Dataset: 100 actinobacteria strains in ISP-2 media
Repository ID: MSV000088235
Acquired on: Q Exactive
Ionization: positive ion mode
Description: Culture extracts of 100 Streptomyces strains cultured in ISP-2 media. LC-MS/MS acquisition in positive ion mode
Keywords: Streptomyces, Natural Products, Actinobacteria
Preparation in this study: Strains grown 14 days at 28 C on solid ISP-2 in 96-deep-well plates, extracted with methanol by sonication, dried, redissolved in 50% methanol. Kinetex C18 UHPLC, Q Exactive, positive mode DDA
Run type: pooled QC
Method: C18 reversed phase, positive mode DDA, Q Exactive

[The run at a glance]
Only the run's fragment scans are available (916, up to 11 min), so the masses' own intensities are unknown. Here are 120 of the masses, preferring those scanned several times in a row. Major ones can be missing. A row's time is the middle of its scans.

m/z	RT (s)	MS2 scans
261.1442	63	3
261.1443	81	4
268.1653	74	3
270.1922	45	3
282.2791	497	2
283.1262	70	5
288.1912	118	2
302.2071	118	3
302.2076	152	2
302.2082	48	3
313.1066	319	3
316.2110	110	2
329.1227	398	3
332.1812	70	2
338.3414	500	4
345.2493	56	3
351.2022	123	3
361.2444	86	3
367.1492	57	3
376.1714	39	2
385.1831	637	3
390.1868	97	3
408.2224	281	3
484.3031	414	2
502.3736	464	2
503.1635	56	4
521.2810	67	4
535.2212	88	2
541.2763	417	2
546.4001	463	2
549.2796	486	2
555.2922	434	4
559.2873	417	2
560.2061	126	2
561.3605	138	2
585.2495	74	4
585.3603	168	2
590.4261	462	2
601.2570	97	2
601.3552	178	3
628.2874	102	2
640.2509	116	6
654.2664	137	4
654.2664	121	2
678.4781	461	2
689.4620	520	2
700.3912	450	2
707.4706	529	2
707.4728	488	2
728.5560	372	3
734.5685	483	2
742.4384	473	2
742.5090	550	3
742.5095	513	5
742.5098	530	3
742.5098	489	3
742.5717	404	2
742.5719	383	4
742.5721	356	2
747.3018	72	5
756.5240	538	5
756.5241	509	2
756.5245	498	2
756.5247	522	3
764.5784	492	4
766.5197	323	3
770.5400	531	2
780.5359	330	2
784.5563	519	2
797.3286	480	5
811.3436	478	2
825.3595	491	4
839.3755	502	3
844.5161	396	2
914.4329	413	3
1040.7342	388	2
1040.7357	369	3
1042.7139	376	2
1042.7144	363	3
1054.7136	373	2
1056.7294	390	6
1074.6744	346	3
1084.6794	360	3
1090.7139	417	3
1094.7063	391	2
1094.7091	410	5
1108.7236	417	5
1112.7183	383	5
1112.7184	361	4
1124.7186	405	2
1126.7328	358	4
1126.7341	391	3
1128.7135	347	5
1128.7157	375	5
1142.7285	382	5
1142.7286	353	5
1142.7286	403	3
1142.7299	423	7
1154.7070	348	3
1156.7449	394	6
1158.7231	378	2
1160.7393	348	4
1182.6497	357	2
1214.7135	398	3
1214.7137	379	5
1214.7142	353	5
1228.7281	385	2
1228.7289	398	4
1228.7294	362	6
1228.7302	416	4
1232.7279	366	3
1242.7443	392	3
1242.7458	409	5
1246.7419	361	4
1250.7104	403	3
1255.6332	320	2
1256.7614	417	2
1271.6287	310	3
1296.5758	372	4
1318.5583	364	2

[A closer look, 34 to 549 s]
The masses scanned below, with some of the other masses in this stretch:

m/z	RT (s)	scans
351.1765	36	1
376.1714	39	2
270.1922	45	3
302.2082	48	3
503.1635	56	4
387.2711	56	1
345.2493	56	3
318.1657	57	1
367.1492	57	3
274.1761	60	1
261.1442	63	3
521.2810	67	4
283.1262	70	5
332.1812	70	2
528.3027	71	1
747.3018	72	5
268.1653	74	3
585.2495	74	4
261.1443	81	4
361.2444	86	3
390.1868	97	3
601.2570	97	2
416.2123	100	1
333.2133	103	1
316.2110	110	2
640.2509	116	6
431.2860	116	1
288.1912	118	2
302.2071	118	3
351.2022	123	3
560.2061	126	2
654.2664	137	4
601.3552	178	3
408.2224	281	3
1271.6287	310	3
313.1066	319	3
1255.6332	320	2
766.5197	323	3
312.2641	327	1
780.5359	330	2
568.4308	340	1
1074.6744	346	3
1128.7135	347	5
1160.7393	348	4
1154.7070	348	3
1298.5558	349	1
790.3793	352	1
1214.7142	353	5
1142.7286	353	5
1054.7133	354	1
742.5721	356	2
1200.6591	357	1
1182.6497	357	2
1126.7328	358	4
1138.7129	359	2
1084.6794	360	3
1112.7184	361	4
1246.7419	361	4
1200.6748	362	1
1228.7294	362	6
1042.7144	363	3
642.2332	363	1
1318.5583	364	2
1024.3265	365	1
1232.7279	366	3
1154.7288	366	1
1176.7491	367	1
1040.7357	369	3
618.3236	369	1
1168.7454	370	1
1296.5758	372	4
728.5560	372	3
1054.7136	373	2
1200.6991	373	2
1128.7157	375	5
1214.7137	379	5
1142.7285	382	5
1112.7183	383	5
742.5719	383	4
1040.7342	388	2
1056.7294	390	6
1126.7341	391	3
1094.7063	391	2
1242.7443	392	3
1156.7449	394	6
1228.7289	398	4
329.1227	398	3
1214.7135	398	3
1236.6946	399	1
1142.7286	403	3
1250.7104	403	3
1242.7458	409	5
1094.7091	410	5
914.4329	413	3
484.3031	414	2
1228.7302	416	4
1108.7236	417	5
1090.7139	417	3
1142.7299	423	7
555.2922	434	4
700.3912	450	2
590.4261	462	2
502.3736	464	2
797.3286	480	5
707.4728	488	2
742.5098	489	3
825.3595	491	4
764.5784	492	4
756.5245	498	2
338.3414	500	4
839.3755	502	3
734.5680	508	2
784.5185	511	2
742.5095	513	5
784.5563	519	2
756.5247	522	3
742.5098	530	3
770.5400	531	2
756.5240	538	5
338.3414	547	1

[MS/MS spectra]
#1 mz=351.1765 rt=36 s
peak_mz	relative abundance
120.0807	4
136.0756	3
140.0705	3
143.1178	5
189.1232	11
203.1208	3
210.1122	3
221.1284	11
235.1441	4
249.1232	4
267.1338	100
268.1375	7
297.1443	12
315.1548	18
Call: Ion C14H27N2O8+, likely [M+H]+ of C14H26N2O8; structure open. Likely class: Carboxylic acids and derivatives.
Assigned peaks: 315.1548 C14H23N2O6+ (2 H2O lost) | 297.1443 C14H21N2O5+ (3 H2O lost) | 267.1338 C13H19N2O4+ | 249.1232 C13H17N2O3+ | 235.1441 C13H19N2O2+ | 221.1284 C12H17N2O2+ | 189.1232 C8H17N2O3+ | 143.1178 C7H15N2O+ | 120.0807 C8H10N+

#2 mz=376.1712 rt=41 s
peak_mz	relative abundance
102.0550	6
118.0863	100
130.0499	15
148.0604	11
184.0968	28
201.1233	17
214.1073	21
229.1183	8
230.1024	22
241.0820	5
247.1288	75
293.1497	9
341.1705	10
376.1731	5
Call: Ion C15H26N3O8+, likely [M+H]+ of C15H25N3O8; structure open. Likely class: Carboxylic acids and derivatives.
Assigned peaks: 376.1731 precursor | 247.1288 C10H19N2O5+ | 241.0820 C10H13N2O5+ | 230.1024 C10H16NO5+ | 229.1183 C10H17N2O4+ | 214.1073 C10H16NO4+ | 201.1233 C9H17N2O3+ | 184.0968 C9H14NO3+ | 148.0604 C5H10NO4+ | 130.0499 C5H8NO3+ | 118.0863 C5H12NO2+ | 102.0550 C4H8NO2+
Chance of each structure for C15H25N3O8 [M+H]+: CC(C)C(NC(=O)CCC(NC(=O)CCC(N)C(=O)O)C(=O)O)C(=O)O (in silico) 0.13 | something else 0.87

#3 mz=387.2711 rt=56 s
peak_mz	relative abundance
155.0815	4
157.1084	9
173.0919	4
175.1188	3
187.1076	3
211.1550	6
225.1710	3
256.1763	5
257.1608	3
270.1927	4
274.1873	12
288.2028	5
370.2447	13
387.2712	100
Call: Ion C17H35N6O4+, likely [M+H]+ of C17H34N6O4; structure open. Likely class: Polypeptides.
Assigned peaks: 387.2712 precursor | 370.2447 C17H32N5O4+ (NH3 lost) | 288.2028 C12H26N5O3+ (C5H9NO lost) | 274.1873 C11H24N5O3+ | 270.1927 C12H24N5O2+ | 257.1608 C11H21N4O3+ | 256.1763 C11H22N5O2+ | 225.1710 C11H21N4O+ | 211.1550 C10H19N4O+ | 187.1076 C8H15N2O3+ | 175.1188 C6H15N4O2+ | 173.0919 C7H13N2O3+ | 157.1084 C6H13N4O+ | 155.0815 C7H11N2O2+
Chance of each structure for C17H34N6O4 [M+H]+: Arg-Val-Ile, CCC(C)C(NC(=O)C(NC(=O)C(N)CCCN=C(N)N)C(C)C)C(=O)O 0.13 | something else 0.87

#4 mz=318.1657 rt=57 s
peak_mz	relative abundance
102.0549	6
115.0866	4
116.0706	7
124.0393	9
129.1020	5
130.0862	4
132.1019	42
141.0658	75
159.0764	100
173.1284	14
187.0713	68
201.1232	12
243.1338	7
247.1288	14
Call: Ion C13H24N3O6+, likely [M+H]+ of C13H23N3O6; structure open.
Assigned peaks: 247.1288 C10H19N2O5+ (C3H5NO lost) | 243.1338 C11H19N2O4+ (C2H5NO2 lost) | 201.1232 C9H17N2O3+ | 187.0713 C7H11N2O4+ | 173.1284 C8H17N2O2+ | 159.0764 C6H11N2O3+ | 141.0658 C6H9N2O2+ | 132.1019 C6H14NO2+ | 130.0862 C6H12NO2+ | 129.1020 C6H13N2O+ | 124.0393 C6H6NO2+ | 116.0706 C5H10NO2+ | 115.0866 C5H11N2O+ | 102.0549 C4H8NO2+

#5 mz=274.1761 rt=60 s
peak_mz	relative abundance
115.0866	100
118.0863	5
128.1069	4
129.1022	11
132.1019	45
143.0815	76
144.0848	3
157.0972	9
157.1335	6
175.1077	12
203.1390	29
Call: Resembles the [M+H]+ spectrum of Ala-Ala-Ala (CC(N)C(=O)NC(C)C(=O)NC(C)C(=O)O, m/z 232.1292); the precursor differs by +C3H6. (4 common, 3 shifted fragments) Formula C12H23N3O4, [M+H]+. Treat the relationship as a lead only.
Assigned peaks: 203.1390 C9H19N2O3+ (C3H5NO lost) | 157.1335 C8H17N2O+ | 143.0815 C6H11N2O2+ | 132.1019 C6H14NO2+ | 115.0866 C5H11N2O+

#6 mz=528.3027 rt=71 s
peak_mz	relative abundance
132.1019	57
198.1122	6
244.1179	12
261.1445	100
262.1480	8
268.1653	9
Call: Ion formula probably C24H42N5O8+.
Assigned peaks: 268.1653 C13H22N3O3+ | 261.1445 C11H21N2O5+ | 244.1179 C11H18NO5+ | 198.1122 C10H16NO3+ | 132.1019 C6H14NO2+

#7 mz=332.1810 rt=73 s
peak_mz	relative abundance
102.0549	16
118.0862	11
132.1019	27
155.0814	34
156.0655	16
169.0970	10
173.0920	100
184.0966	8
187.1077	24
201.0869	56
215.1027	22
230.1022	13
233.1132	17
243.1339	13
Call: Ion C14H26N3O6+, likely [M+H]+ of C14H25N3O6; structure open.
Assigned peaks: 243.1339 C11H19N2O4+ (C3H7NO2 lost) | 233.1132 C9H17N2O5+ (C5H9NO lost) | 230.1022 C10H16NO5+ | 215.1027 C9H15N2O4+ | 201.0869 C8H13N2O4+ | 187.1077 C8H15N2O3+ | 184.0966 C9H14NO3+ | 173.0920 C7H13N2O3+ | 169.0970 C8H13N2O2+ | 156.0655 C7H10NO3+ | 155.0814 C7H11N2O2+ | 132.1019 C6H14NO2+ | 118.0862 C5H12NO2+ | 102.0549 C4H8NO2+

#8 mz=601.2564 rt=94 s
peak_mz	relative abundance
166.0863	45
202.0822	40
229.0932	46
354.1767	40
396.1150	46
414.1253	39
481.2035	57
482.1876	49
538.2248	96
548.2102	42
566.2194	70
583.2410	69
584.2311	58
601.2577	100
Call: Ion C23H37N8O11+, likely [M+H]+ of C23H36N8O11; structure open.
Assigned peaks: 601.2577 precursor | 584.2311 C23H34N7O11+ (NH3 lost) | 566.2194 C23H32N7O10+ (H2O + NH3 lost) | 548.2102 C23H30N7O9+ (2 H2O + NH3 lost) | 538.2248 C22H32N7O9+ (CH5NO2 lost) | 482.1876 C20H28N5O9+ | 481.2035 C20H29N6O8+ | 414.1253 C15H20N5O9+ | 396.1150 C15H18N5O8+ | 229.0932 C8H13N4O4+ | 202.0822 C7H12N3O4+ | 166.0863 C9H12NO2+

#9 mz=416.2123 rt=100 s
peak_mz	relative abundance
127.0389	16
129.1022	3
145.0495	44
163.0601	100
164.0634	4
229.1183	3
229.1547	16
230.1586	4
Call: Ion C16H34NO11+, likely [M+NH4]+ of C16H30O11; structure open.
Assigned peaks: 163.0601 C6H11O5+ | 145.0495 C6H9O4+ | 127.0389 C6H7O3+
Chance of each structure for C16H30O11 [M+NH4]+: CCCCOC1OC(CO)C(OC2OC(CO)C(O)C(O)C2O)C(O)C1O 0.09 | CC(C)(C)OC1OC(COC2OC(CO)C(O)C(O)C2O)C(O)C(O)C1O 0.04 | something else 0.87

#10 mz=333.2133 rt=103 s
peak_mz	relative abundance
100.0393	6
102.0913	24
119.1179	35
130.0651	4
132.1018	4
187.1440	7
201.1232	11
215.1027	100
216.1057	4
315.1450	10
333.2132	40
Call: Ion C14H29N4O5+, likely [M+H]+ of C14H28N4O5; structure open.
Assigned peaks: 333.2132 precursor | 215.1027 C9H15N2O4+ | 201.1232 C9H17N2O3+ | 187.1440 C9H19N2O2+ | 119.1179 C5H15N2O+ | 102.0913 C5H12NO+ | 100.0393 C4H6NO2+
Chance of each structure for C14H28N4O5 [M+H]+: NCCCCCN(O)C(=O)CCC(=O)NCCCCC[N+](=O)[O-] (in silico) 0.18 | something else 0.82

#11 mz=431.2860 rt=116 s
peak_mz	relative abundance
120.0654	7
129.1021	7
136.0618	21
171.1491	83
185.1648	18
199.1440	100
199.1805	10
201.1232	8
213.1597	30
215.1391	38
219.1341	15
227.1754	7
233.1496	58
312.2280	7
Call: Ion C20H39N4O6+, likely [M+H]+ of C20H38N4O6; structure open.
Assigned peaks: 312.2280 C16H30N3O3+ | 233.1496 C10H21N2O4+ | 227.1754 C12H23N2O2+ | 219.1341 C9H19N2O4+ | 215.1391 C10H19N2O3+ | 213.1597 C11H21N2O2+ | 201.1232 C9H17N2O3+ | 199.1805 C11H23N2O+ | 199.1440 C10H19N2O2+ | 185.1648 C10H21N2O+ | 171.1491 C9H19N2O+ | 129.1021 C6H13N2O+ | 120.0654 C4H10NO3+

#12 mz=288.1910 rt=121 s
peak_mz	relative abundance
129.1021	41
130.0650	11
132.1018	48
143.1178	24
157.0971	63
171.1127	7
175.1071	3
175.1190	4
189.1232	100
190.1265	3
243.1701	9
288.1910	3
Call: Ion C13H26N3O4+, likely [M+H]+ of C13H25N3O4; structure open. Likely class: Polypeptides.
Assigned peaks: 288.1910 precursor | 243.1701 C12H23N2O3+ (CH3NO lost) | 189.1232 C8H17N2O3+ (C5H9NO lost) | 171.1127 C8H15N2O2+ | 157.0971 C7H13N2O2+ | 143.1178 C7H15N2O+ | 132.1018 C6H14NO2+ | 130.0650 C9H8N+ | 129.1021 C6H13N2O+
Chance of each structure for C13H25N3O4 [M+H]+: Val-Gly-Ile, CCC(C)C(NC(=O)CNC(=O)C(N)C(C)C)C(=O)O 0.16 | Val-Gly-Leu, CC(C)CC(NC(=O)CNC(=O)C(N)C(C)C)C(=O)O 0.04 | something else 0.80

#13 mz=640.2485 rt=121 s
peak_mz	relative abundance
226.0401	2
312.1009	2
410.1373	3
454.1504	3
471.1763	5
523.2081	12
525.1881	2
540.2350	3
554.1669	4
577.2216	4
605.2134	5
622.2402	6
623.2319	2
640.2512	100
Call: Best formula C34H34FN7O3S as [M+H]+; not identified further.
Assigned peaks: 640.2512 precursor | 622.2402 C34H33FN7O2S+ (H2O lost) | 605.2134 C34H30FN6O2S+ (H2O + NH3 lost) | 577.2216 C32H28FN7O3+• | 554.1669 C30H25FN5O3S+ (C4H10N2 lost) | 523.2081 C30H28FN6S+

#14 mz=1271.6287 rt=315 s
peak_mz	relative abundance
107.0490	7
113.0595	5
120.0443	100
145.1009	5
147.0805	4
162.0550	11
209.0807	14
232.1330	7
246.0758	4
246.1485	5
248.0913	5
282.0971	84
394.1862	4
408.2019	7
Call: Fragments with one fitting formula: 113.0595 C6H9O2+, 107.0490 C7H7O+.

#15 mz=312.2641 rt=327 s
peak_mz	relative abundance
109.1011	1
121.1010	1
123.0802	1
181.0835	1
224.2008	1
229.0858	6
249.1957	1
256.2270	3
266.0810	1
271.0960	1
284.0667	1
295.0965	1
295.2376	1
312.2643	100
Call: Losses from the precursor: NH3 to 295.2376. Fragments with one fitting formula: 123.0802 C8H11O+, 121.1010 C9H13+, 109.1011 C8H13+.

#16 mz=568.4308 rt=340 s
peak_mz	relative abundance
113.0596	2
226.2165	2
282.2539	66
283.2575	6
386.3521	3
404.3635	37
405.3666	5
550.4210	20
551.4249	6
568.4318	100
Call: Ion formula probably C31H58N3O6+.
Assigned peaks: 568.4318 precursor | 550.4210 C31H56N3O5+ (H2O lost) | 404.3635 C25H46N3O+ | 386.3521 C25H44N3+ | 282.2539 C16H32N3O+

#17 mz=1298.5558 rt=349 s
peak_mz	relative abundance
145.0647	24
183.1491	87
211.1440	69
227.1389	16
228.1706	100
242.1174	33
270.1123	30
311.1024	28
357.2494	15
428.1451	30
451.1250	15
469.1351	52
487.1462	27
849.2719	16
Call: Unassigned.

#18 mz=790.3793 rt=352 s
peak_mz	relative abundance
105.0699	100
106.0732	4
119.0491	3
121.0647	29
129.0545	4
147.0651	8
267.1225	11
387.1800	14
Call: Ion C44H56NO12+, likely [2M+NH4]+ of C22H26O6; structure open. This ion alone may not settle the call.
Assigned peaks: 387.1800 C22H27O6+ | 267.1225 C14H19O5+ | 147.0651 C6H11O4+ | 121.0647 C8H9O+ | 105.0699 C8H9+

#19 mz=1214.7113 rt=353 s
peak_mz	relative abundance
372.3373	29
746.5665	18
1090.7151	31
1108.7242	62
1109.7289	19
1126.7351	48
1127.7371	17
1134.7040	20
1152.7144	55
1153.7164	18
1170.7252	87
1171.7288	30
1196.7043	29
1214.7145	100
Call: Tentatively Malonylniphimycin, CNC(=N)NCCCC=CCCCC(C)CC(C)C1OC(=O)C(C)C(O)C=CC(C)C(O)CC(O)C(C)C(O)CCC(C)C(O)CC2(O)OC(CC(OC(=O)CC(=O)O)CC(O)CC(O)CC(O)C=CC=CC1C)CC(OC(=O)CC(=O)O)C2O or a related isomer (C61H103N3O21, [M+H]+). Likely class: Carboxylic acids and derivatives.
Assigned peaks: 1214.7145 precursor | 1196.7043 C61H102N3O20+ (H2O lost) | 1170.7252 C60H104N3O19+ (CO2 lost) | 1152.7144 C60H102N3O18+ (CH2O3 lost) | 1134.7040 C60H100N3O17+ (CH4O4 lost) | 1126.7351 C59H104N3O17+ (C2O4 lost) | 1108.7242 C59H102N3O16+ | 1090.7151 C59H100N3O15+ | 746.5665 C43H76N3O7+ | 372.3373 C24H42N3+
Chance of each structure for C61H103N3O21 [M+H]+: Malonylniphimycin, CNC(=N)NCCCC=CCCCC(C)CC(C)C1OC(=O)C(C)C(O)C=CC(C)C(O)CC(O)C(C)C(O)CCC(C)C(O)CC2(O)OC(CC(OC(=O)CC(=O)O)CC(O)CC(O)CC(O)C=CC=CC1C)CC(OC(=O)CC(=O)O)C2O 0.18 | something else 0.82

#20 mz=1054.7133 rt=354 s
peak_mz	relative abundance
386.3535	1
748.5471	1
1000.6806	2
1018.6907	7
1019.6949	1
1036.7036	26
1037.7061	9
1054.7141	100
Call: Losses from the precursor: H2O to 1036.7036, 2 H2O to 1018.6907.

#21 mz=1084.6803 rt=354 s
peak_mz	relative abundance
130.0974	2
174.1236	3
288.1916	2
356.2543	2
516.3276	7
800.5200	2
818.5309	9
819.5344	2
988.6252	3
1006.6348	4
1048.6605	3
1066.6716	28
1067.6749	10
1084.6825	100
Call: Losses from the precursor: H2O to 1066.6716, 2 H2O to 1048.6605, C6H6 to 1006.6348. Fragments with one fitting formula: 174.1236 C7H16N3O2+, 130.0974 C5H12N3O+.

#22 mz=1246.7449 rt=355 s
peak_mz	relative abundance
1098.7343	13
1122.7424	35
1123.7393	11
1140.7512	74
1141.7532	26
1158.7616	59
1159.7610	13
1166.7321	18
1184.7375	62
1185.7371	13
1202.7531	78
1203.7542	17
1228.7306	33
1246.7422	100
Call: Ion formula probably C62H108N3O22+. This ion alone may not settle the call.
Assigned peaks: 1246.7422 precursor | 1228.7306 C62H106N3O21+ (H2O lost) | 1202.7531 C61H108N3O20+ (CO2 lost) | 1166.7321 C61H104N3O18+ (CH4O4 lost) | 1158.7616 C60H108N3O18+ (C2O4 lost) | 1140.7512 C60H106N3O17+ | 1123.7393 C61H105NO17+• | 1122.7424 C60H104N3O16+

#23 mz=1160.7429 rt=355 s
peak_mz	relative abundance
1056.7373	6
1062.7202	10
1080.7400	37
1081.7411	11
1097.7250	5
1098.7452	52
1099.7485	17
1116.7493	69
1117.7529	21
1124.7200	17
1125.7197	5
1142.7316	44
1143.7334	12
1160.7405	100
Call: Ion formula probably C59H106N3O19+. This ion alone may not settle the call.

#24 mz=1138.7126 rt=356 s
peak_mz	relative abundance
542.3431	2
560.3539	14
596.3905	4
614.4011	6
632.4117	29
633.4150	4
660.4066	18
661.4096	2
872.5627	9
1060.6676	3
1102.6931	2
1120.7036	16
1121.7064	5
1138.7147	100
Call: Ion formula probably C63H100N3O15+.
Assigned peaks: 1138.7147 precursor | 1120.7036 C63H98N3O14+ (H2O lost) | 1102.6931 C63H96N3O13+ (2 H2O lost) | 1060.6676 C57H94N3O15+ (C6H6 lost) | 872.5627 C48H78N3O11+ | 660.4066 C32H58N3O11+ | 632.4117 C31H58N3O10+

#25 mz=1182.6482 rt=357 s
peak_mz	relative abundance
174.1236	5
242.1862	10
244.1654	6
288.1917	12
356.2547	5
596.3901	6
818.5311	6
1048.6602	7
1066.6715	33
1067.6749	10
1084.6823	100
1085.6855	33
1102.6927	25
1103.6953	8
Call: Losses from the precursor: SO3 to 1102.6927. Fragments with one fitting formula: 174.1236 C7H16N3O2+.

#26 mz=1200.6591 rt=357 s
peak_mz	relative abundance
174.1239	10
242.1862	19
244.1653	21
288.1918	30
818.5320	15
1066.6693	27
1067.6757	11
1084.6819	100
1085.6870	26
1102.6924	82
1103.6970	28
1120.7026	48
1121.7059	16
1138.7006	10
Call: Losses from the precursor: SO3 to 1120.7026. Fragments with one fitting formula: 174.1239 C7H16N3O2+.

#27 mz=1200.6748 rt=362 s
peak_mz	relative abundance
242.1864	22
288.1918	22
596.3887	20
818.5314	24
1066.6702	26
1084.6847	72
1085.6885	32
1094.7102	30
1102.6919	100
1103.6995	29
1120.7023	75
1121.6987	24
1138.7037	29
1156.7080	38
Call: Unassigned.

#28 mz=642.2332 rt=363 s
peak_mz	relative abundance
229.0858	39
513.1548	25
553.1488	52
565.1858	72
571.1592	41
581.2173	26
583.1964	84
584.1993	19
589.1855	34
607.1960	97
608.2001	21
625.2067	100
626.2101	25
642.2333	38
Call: Losses from the precursor: NH3 to 625.2067, H2O + NH3 to 607.1960. Tentative formulas, best first: C36H36NO10+, score 0.88. Assuming C36H36NO10+: assigned product ions: 625.2067 C36H33O10+, 607.1960 C36H31O9+, 589.1855 C36H29O8+, 583.1964 C34H31O9+, 581.2173 C35H33O8+, 571.1592 C32H27O10+, 565.1858 C34H29O8+, 553.1488 C32H25O9+, 513.1548 C30H25O8+, 229.0858 C14H13O3+.

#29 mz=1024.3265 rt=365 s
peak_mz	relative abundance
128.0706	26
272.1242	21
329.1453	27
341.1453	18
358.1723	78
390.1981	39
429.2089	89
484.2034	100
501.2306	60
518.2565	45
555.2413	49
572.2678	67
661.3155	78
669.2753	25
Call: Fragments with one fitting formula: 128.0706 C6H10NO2+.

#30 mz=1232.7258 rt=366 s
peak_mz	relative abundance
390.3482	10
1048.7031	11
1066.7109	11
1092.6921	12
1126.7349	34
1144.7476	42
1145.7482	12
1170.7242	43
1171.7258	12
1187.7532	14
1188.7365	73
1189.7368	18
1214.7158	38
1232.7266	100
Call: Ion formula probably C61H106N3O22+. This ion alone may not settle the call.
Assigned peaks: 1232.7266 precursor | 1214.7158 C61H104N3O21+ (H2O lost) | 1188.7365 C60H106N3O20+ (CO2 lost) | 1170.7242 C60H104N3O19+ (CH2O3 lost) | 1144.7476 C59H106N3O18+ (C2O4 lost) | 1126.7349 C59H104N3O17+ | 1092.6921 C58H98N3O16+ | 1048.7031 C57H98N3O14+ | 390.3482 C24H44N3O+

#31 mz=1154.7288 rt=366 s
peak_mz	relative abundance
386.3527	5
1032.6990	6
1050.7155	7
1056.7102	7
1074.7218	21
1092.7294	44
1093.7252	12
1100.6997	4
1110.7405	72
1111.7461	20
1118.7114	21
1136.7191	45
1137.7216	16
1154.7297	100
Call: Losses from the precursor: H2O to 1136.7191, CO2 to 1110.7405.

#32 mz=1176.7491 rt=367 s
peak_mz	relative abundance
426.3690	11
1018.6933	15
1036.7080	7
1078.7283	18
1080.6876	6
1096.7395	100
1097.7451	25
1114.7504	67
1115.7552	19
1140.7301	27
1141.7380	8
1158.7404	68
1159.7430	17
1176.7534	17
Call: Losses from the precursor: H2O to 1158.7404, 2 H2O to 1140.7301.

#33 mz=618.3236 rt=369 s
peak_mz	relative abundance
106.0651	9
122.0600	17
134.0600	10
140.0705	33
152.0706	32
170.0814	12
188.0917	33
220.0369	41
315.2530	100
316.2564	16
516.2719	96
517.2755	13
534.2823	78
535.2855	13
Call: Fragments with one fitting formula: 170.0814 C8H12NO3+, 152.0706 C8H10NO2+, 140.0705 C7H10NO2+, 122.0600 C7H8NO+, 106.0651 C7H8N+. Tentative formulas, best first: C31H49NNaO10+, score 0.09.

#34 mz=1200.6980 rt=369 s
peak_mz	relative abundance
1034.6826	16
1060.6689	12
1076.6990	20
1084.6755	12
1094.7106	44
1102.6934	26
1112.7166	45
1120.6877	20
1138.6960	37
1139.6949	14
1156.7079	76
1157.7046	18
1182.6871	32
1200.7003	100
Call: Ion formula probably C60H102N3O21+.
Assigned peaks: 1200.7003 precursor | 1182.6871 C60H100N3O20+ (H2O lost) | 1156.7079 C59H102N3O19+ (CO2 lost) | 1120.6877 C59H98N3O17+ (CH4O4 lost) | 1112.7166 C58H102N3O17+ (C2O4 lost) | 1094.7106 C58H100N3O16+ | 1076.6990 C58H98N3O15+ | 1060.6689 C57H94N3O15+

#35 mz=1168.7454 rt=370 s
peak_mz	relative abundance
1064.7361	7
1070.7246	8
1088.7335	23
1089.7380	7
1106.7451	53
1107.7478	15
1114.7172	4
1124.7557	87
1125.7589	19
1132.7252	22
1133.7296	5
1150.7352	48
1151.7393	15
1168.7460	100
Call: Ion formula probably C61H106N3O18+.
Assigned peaks: 1168.7460 precursor | 1150.7352 C61H104N3O17+ (H2O lost) | 1132.7252 C61H102N3O16+ (2 H2O lost) | 1124.7557 C60H106N3O16+ (CO2 lost) | 1114.7172 C61H100N3O15+ (3 H2O lost) | 1106.7451 C60H104N3O15+ (CH2O3 lost) | 1088.7335 C60H102N3O14+ (CH4O4 lost) | 1070.7246 C60H100N3O13+ | 1064.7361 C58H102N3O14+

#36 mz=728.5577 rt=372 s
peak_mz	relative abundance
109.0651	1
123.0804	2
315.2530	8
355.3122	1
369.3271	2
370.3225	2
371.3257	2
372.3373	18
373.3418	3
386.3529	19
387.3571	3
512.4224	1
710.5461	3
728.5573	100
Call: Losses from the precursor: H2O to 710.5461. Fragments with one fitting formula: 123.0804 C8H11O+, 109.0651 C7H9O+.

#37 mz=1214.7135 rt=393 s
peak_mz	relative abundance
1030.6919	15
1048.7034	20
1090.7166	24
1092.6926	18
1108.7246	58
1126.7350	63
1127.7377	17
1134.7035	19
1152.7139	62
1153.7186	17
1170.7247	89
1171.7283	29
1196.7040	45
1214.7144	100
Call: Tentatively Malonylniphimycin, CNC(=N)NCCCC=CCCCC(C)CC(C)C1OC(=O)C(C)C(O)C=CC(C)C(O)CC(O)C(C)C(O)CCC(C)C(O)CC2(O)OC(CC(OC(=O)CC(=O)O)CC(O)CC(O)CC(O)C=CC=CC1C)CC(OC(=O)CC(=O)O)C2O or a related isomer (C61H103N3O21, [M+H]+). Likely class: Carboxylic acids and derivatives.
Assigned peaks: 1214.7144 precursor | 1196.7040 C61H102N3O20+ (H2O lost) | 1170.7247 C60H104N3O19+ (CO2 lost) | 1152.7139 C60H102N3O18+ (CH2O3 lost) | 1134.7035 C60H100N3O17+ (CH4O4 lost) | 1126.7350 C59H104N3O17+ (C2O4 lost) | 1108.7246 C59H102N3O16+ | 1092.6926 C58H98N3O16+ | 1090.7166 C59H100N3O15+ | 1048.7034 C57H98N3O14+ | 1030.6919 C57H96N3O13+
Chance of each structure for C61H103N3O21 [M+H]+: Malonylniphimycin, CNC(=N)NCCCC=CCCCC(C)CC(C)C1OC(=O)C(C)C(O)C=CC(C)C(O)CC(O)C(C)C(O)CCC(C)C(O)CC2(O)OC(CC(OC(=O)CC(=O)O)CC(O)CC(O)CC(O)C=CC=CC1C)CC(OC(=O)CC(=O)O)C2O 0.18 | something else 0.82

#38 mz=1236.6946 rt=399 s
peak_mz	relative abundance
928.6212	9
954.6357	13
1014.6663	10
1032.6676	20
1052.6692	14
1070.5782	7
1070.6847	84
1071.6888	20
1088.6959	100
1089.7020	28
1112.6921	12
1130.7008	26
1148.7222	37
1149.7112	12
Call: Elutes with scan 37, and together they fit one molecule, C61H103N3O21, as [M+H]+ there and [M+Na]+ here. Tentatively Malonylniphimycin, CNC(=N)NCCCC=CCCCC(C)CC(C)C1OC(=O)C(C)C(O)C=CC(C)C(O)CC(O)C(C)C(O)CCC(C)C(O)CC2(O)OC(CC(OC(=O)CC(=O)O)CC(O)CC(O)CC(O)C=CC=CC1C)CC(OC(=O)CC(=O)O)C2O or a related isomer (C61H103N3O21, [M+Na]+). This ion alone may not settle the call.

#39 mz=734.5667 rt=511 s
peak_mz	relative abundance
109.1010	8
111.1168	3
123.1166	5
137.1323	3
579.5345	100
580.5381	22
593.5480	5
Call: Ion formula C40H81NO8P+; adduct and structure open. Likely class: Glycerophospholipids.
Assigned peaks: 579.5345 C37H71O4+ | 123.1166 C9H15+ | 109.1010 C8H13+

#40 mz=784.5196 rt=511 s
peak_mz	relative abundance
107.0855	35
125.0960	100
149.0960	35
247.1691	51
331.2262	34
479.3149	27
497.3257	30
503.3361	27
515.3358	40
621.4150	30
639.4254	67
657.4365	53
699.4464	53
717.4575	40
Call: Ion formula C42H74NO12+; adduct and structure open.
Assigned peaks: 717.4575 C41H65O10+ | 699.4464 C41H63O9+ | 657.4365 C39H61O8+ | 639.4254 C39H59O7+ | 621.4150 C39H57O6+ | 503.3361 C30H47O6+ | 331.2262 C21H31O3+ | 247.1691 C16H23O2+ | 149.0960 C10H13O+ | 125.0960 C8H13O+ | 107.0855 C8H11+

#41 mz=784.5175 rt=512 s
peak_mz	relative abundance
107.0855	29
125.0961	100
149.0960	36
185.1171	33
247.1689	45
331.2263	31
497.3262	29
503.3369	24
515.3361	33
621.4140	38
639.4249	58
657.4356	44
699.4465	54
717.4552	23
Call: Tentatively COC1CC(CC2CCC(C)C(C(C)C(=O)O)O2)OC2(OC(C)(C3CCC(C)(C4OC(C5OC(O)(COC(C)=O)C(C)CC5C)CC4C)O3)CC2C)C1C or a related isomer (C42H70O12, [M+NH4]+).
Assigned peaks: 717.4552 C41H65O10+ | 699.4465 C41H63O9+ | 657.4356 C39H61O8+ | 639.4249 C39H59O7+ | 621.4140 C39H57O6+ | 503.3369 C30H47O6+ | 331.2263 C21H31O3+ | 247.1689 C16H23O2+ | 185.1171 C10H17O3+ | 149.0960 C10H13O+ | 125.0961 C8H13O+ | 107.0855 C8H11+
Chance of each structure for C42H70O12 [M+NH4]+: COC1CC(CC2CCC(C)C(C(C)C(=O)O)O2)OC2(OC(C)(C3CCC(C)(C4OC(C5OC(O)(COC(C)=O)C(C)CC5C)CC4C)O3)CC2C)C1C 0.15 | something else 0.85

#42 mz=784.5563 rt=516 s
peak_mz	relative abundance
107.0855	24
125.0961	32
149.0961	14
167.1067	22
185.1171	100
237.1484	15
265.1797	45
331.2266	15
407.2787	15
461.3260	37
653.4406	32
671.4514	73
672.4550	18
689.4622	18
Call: Ion C43H78NO11+, likely [M+NH4]+ of C43H74O11; structure open.
Assigned peaks: 689.4622 C40H65O9+ | 671.4514 C40H63O8+ | 653.4406 C40H61O7+ | 461.3260 C28H45O5+ | 407.2787 C24H39O5+ | 331.2266 C21H31O3+ | 265.1797 C16H25O3+ | 237.1484 C14H21O3+ | 185.1171 C10H17O3+ | 167.1067 C10H15O2+ | 149.0961 C10H13O+ | 125.0961 C8H13O+ | 107.0855 C8H11+

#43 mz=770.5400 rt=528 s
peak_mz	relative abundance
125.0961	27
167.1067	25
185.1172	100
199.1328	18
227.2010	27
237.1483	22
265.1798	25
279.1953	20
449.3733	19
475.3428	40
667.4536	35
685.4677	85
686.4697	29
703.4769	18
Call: Ion C42H76NO11+, likely [M+NH4]+ of C42H72O11; structure open.
Assigned peaks: 703.4769 C41H67O9+ | 685.4677 C41H65O8+ | 475.3428 C29H47O5+ | 279.1953 C17H27O3+ | 265.1798 C16H25O3+ | 237.1483 C14H21O3+ | 227.2010 C14H27O2+ | 199.1328 C11H19O3+ | 185.1172 C10H17O3+ | 167.1067 C10H15O2+ | 125.0961 C8H13O+

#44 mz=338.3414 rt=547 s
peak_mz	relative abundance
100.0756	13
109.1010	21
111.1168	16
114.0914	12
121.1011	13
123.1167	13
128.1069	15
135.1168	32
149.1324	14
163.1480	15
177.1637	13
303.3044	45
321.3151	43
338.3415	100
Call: C22H43NO, [M+H]+: FA 22:1 amide or an isomer (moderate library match). Class: fatty acid amide.
Assigned peaks: 338.3415 precursor | 321.3151 C22H41O+ (NH3 lost) | 303.3044 C22H39+ (H2O + NH3 lost) | 177.1637 C13H21+ | 163.1480 C12H19+ | 149.1324 C11H17+ | 135.1168 C10H15+ | 128.1069 C7H14NO+ | 123.1167 C9H15+ | 121.1011 C9H13+ | 114.0914 C6H12NO+ | 111.1168 C8H15+ | 109.1010 C8H13+

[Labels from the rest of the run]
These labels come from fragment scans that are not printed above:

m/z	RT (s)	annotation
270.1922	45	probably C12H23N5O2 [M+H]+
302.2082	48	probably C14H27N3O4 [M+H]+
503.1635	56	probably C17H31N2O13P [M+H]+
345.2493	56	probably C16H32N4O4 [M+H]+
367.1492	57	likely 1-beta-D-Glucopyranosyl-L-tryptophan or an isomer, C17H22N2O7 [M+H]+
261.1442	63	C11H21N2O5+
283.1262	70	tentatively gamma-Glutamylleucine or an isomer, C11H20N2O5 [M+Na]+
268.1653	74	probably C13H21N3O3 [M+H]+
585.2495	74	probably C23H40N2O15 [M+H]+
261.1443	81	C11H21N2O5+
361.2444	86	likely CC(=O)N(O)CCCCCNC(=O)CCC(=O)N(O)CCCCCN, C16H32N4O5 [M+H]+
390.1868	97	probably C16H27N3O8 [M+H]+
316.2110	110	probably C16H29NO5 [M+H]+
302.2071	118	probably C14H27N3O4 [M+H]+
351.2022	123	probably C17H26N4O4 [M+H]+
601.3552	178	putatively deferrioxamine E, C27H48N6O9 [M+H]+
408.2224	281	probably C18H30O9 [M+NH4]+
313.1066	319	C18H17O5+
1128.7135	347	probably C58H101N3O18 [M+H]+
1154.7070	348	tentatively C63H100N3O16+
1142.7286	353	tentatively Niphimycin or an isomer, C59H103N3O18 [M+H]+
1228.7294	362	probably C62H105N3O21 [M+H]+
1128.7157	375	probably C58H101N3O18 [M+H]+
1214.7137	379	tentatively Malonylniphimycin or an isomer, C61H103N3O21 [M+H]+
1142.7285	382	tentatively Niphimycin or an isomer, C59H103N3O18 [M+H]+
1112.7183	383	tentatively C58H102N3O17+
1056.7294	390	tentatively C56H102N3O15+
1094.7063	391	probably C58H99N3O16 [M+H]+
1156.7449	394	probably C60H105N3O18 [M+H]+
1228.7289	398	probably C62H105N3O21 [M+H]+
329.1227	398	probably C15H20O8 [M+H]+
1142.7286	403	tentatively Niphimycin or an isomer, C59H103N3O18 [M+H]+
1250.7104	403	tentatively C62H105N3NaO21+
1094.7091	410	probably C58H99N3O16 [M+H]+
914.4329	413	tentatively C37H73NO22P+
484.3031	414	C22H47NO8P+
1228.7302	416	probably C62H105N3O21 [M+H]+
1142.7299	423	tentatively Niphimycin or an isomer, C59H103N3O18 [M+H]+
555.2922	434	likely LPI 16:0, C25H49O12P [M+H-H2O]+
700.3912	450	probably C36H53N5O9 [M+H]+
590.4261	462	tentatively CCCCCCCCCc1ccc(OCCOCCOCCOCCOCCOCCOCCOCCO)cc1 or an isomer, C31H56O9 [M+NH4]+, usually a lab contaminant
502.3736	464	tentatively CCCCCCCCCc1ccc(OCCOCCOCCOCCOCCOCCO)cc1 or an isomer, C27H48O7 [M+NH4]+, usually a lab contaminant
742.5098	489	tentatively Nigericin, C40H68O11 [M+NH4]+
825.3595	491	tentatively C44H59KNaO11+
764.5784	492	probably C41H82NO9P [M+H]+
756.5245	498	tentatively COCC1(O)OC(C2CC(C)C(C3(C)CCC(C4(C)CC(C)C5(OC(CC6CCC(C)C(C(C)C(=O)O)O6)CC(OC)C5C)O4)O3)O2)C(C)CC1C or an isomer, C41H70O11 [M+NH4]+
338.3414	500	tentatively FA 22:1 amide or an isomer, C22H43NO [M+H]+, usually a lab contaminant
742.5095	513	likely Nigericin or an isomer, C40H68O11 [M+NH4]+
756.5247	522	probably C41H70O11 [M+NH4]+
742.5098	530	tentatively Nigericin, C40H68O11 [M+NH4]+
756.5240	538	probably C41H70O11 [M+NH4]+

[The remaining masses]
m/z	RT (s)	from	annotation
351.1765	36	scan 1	probably C14H26N2O8 [M+H]+
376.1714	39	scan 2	probably C15H25N3O8 [M+H]+
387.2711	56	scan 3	probably C17H34N6O4 [M+H]+
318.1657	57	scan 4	probably C13H23N3O6 [M+H]+
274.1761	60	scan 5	probably C12H23N3O4 [M+H]+
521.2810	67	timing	probably [2M+H]+ of the molecule that gives 283.1262 (tentatively gamma-Glutamylleucine or an isomer)
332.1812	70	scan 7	probably C14H25N3O6 [M+H]+
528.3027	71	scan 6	tentatively C24H42N5O8+
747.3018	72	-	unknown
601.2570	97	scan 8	probably C23H36N8O11 [M+H]+
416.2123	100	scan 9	probably C16H30O11 [M+NH4]+
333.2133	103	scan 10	probably C14H28N4O5 [M+H]+
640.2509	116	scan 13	probably C34H34FN7O3S [M+H]+
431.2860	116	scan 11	probably C20H38N4O6 [M+H]+
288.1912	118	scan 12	probably C13H25N3O4 [M+H]+
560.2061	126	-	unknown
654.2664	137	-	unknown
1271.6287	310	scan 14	unknown
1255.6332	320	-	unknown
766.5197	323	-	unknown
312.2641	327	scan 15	unknown
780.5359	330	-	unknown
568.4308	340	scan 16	tentatively C31H58N3O6+
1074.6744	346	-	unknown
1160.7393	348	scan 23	tentatively C59H106N3O19+
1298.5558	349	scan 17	unknown
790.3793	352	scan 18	probably C22H26O6 [2M+NH4]+
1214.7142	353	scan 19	tentatively Malonylniphimycin or an isomer, C61H103N3O21 [M+H]+
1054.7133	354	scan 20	unknown
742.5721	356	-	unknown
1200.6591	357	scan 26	unknown
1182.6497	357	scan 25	unknown
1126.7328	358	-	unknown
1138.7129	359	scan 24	tentatively C63H100N3O15+
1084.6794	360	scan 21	unknown
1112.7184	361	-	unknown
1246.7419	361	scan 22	tentatively C62H108N3O22+
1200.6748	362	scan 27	unknown
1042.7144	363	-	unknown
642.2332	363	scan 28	unknown
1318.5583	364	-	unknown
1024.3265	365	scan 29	unknown
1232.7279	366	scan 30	tentatively C61H106N3O22+
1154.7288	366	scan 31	unknown
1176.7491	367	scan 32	unknown
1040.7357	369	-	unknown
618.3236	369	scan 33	unknown
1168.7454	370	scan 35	tentatively C61H106N3O18+
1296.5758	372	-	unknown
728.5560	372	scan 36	unknown
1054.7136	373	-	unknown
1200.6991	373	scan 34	tentatively C60H102N3O21+
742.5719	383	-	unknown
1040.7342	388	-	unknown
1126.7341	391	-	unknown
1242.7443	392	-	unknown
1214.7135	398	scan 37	tentatively Malonylniphimycin or an isomer, C61H103N3O21 [M+H]+
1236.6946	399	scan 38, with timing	probably [M+Na]+ of the molecule that gives 1214.7135 (tentatively Malonylniphimycin or an isomer)
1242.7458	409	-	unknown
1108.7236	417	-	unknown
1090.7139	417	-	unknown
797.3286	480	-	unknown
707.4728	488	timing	probably [M+H-H2O]+ of the molecule that gives 742.5098 (tentatively Nigericin)
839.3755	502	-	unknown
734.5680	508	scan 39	C40H81NO8P+
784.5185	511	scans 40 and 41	tentatively COC1CC(CC2CCC(C)C(C(C)C(=O)O)O2)OC2(OC(C)(C3CCC(C)(C4OC(C5OC(O)(COC(C)=O)C(C)CC5C)CC4C)O3)CC2C)C1C or an isomer, C42H70O12 [M+NH4]+
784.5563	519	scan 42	probably C43H74O11 [M+NH4]+
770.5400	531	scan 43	probably C42H72O11 [M+NH4]+
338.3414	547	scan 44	tentatively FA 22:1 amide or an isomer, C22H43NO [M+H]+, usually a lab contaminant

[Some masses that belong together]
- At 70 s, 2 masses probably come from one molecule, tentatively gamma-Glutamylleucine or an isomer (C11H20N2O5): 283.1262 [M+Na]+ and 521.2810 [2M+H]+.
- At 398 s, 2 masses probably come from one molecule, tentatively Malonylniphimycin or an isomer (C61H103N3O21): 1214.7135 [M+H]+ and 1236.6946 [M+Na]+.
- At 489 s, 2 masses probably come from one molecule, tentatively Nigericin (C40H68O11): 742.5098 [M+NH4]+ and 707.4728 [M+H-H2O]+.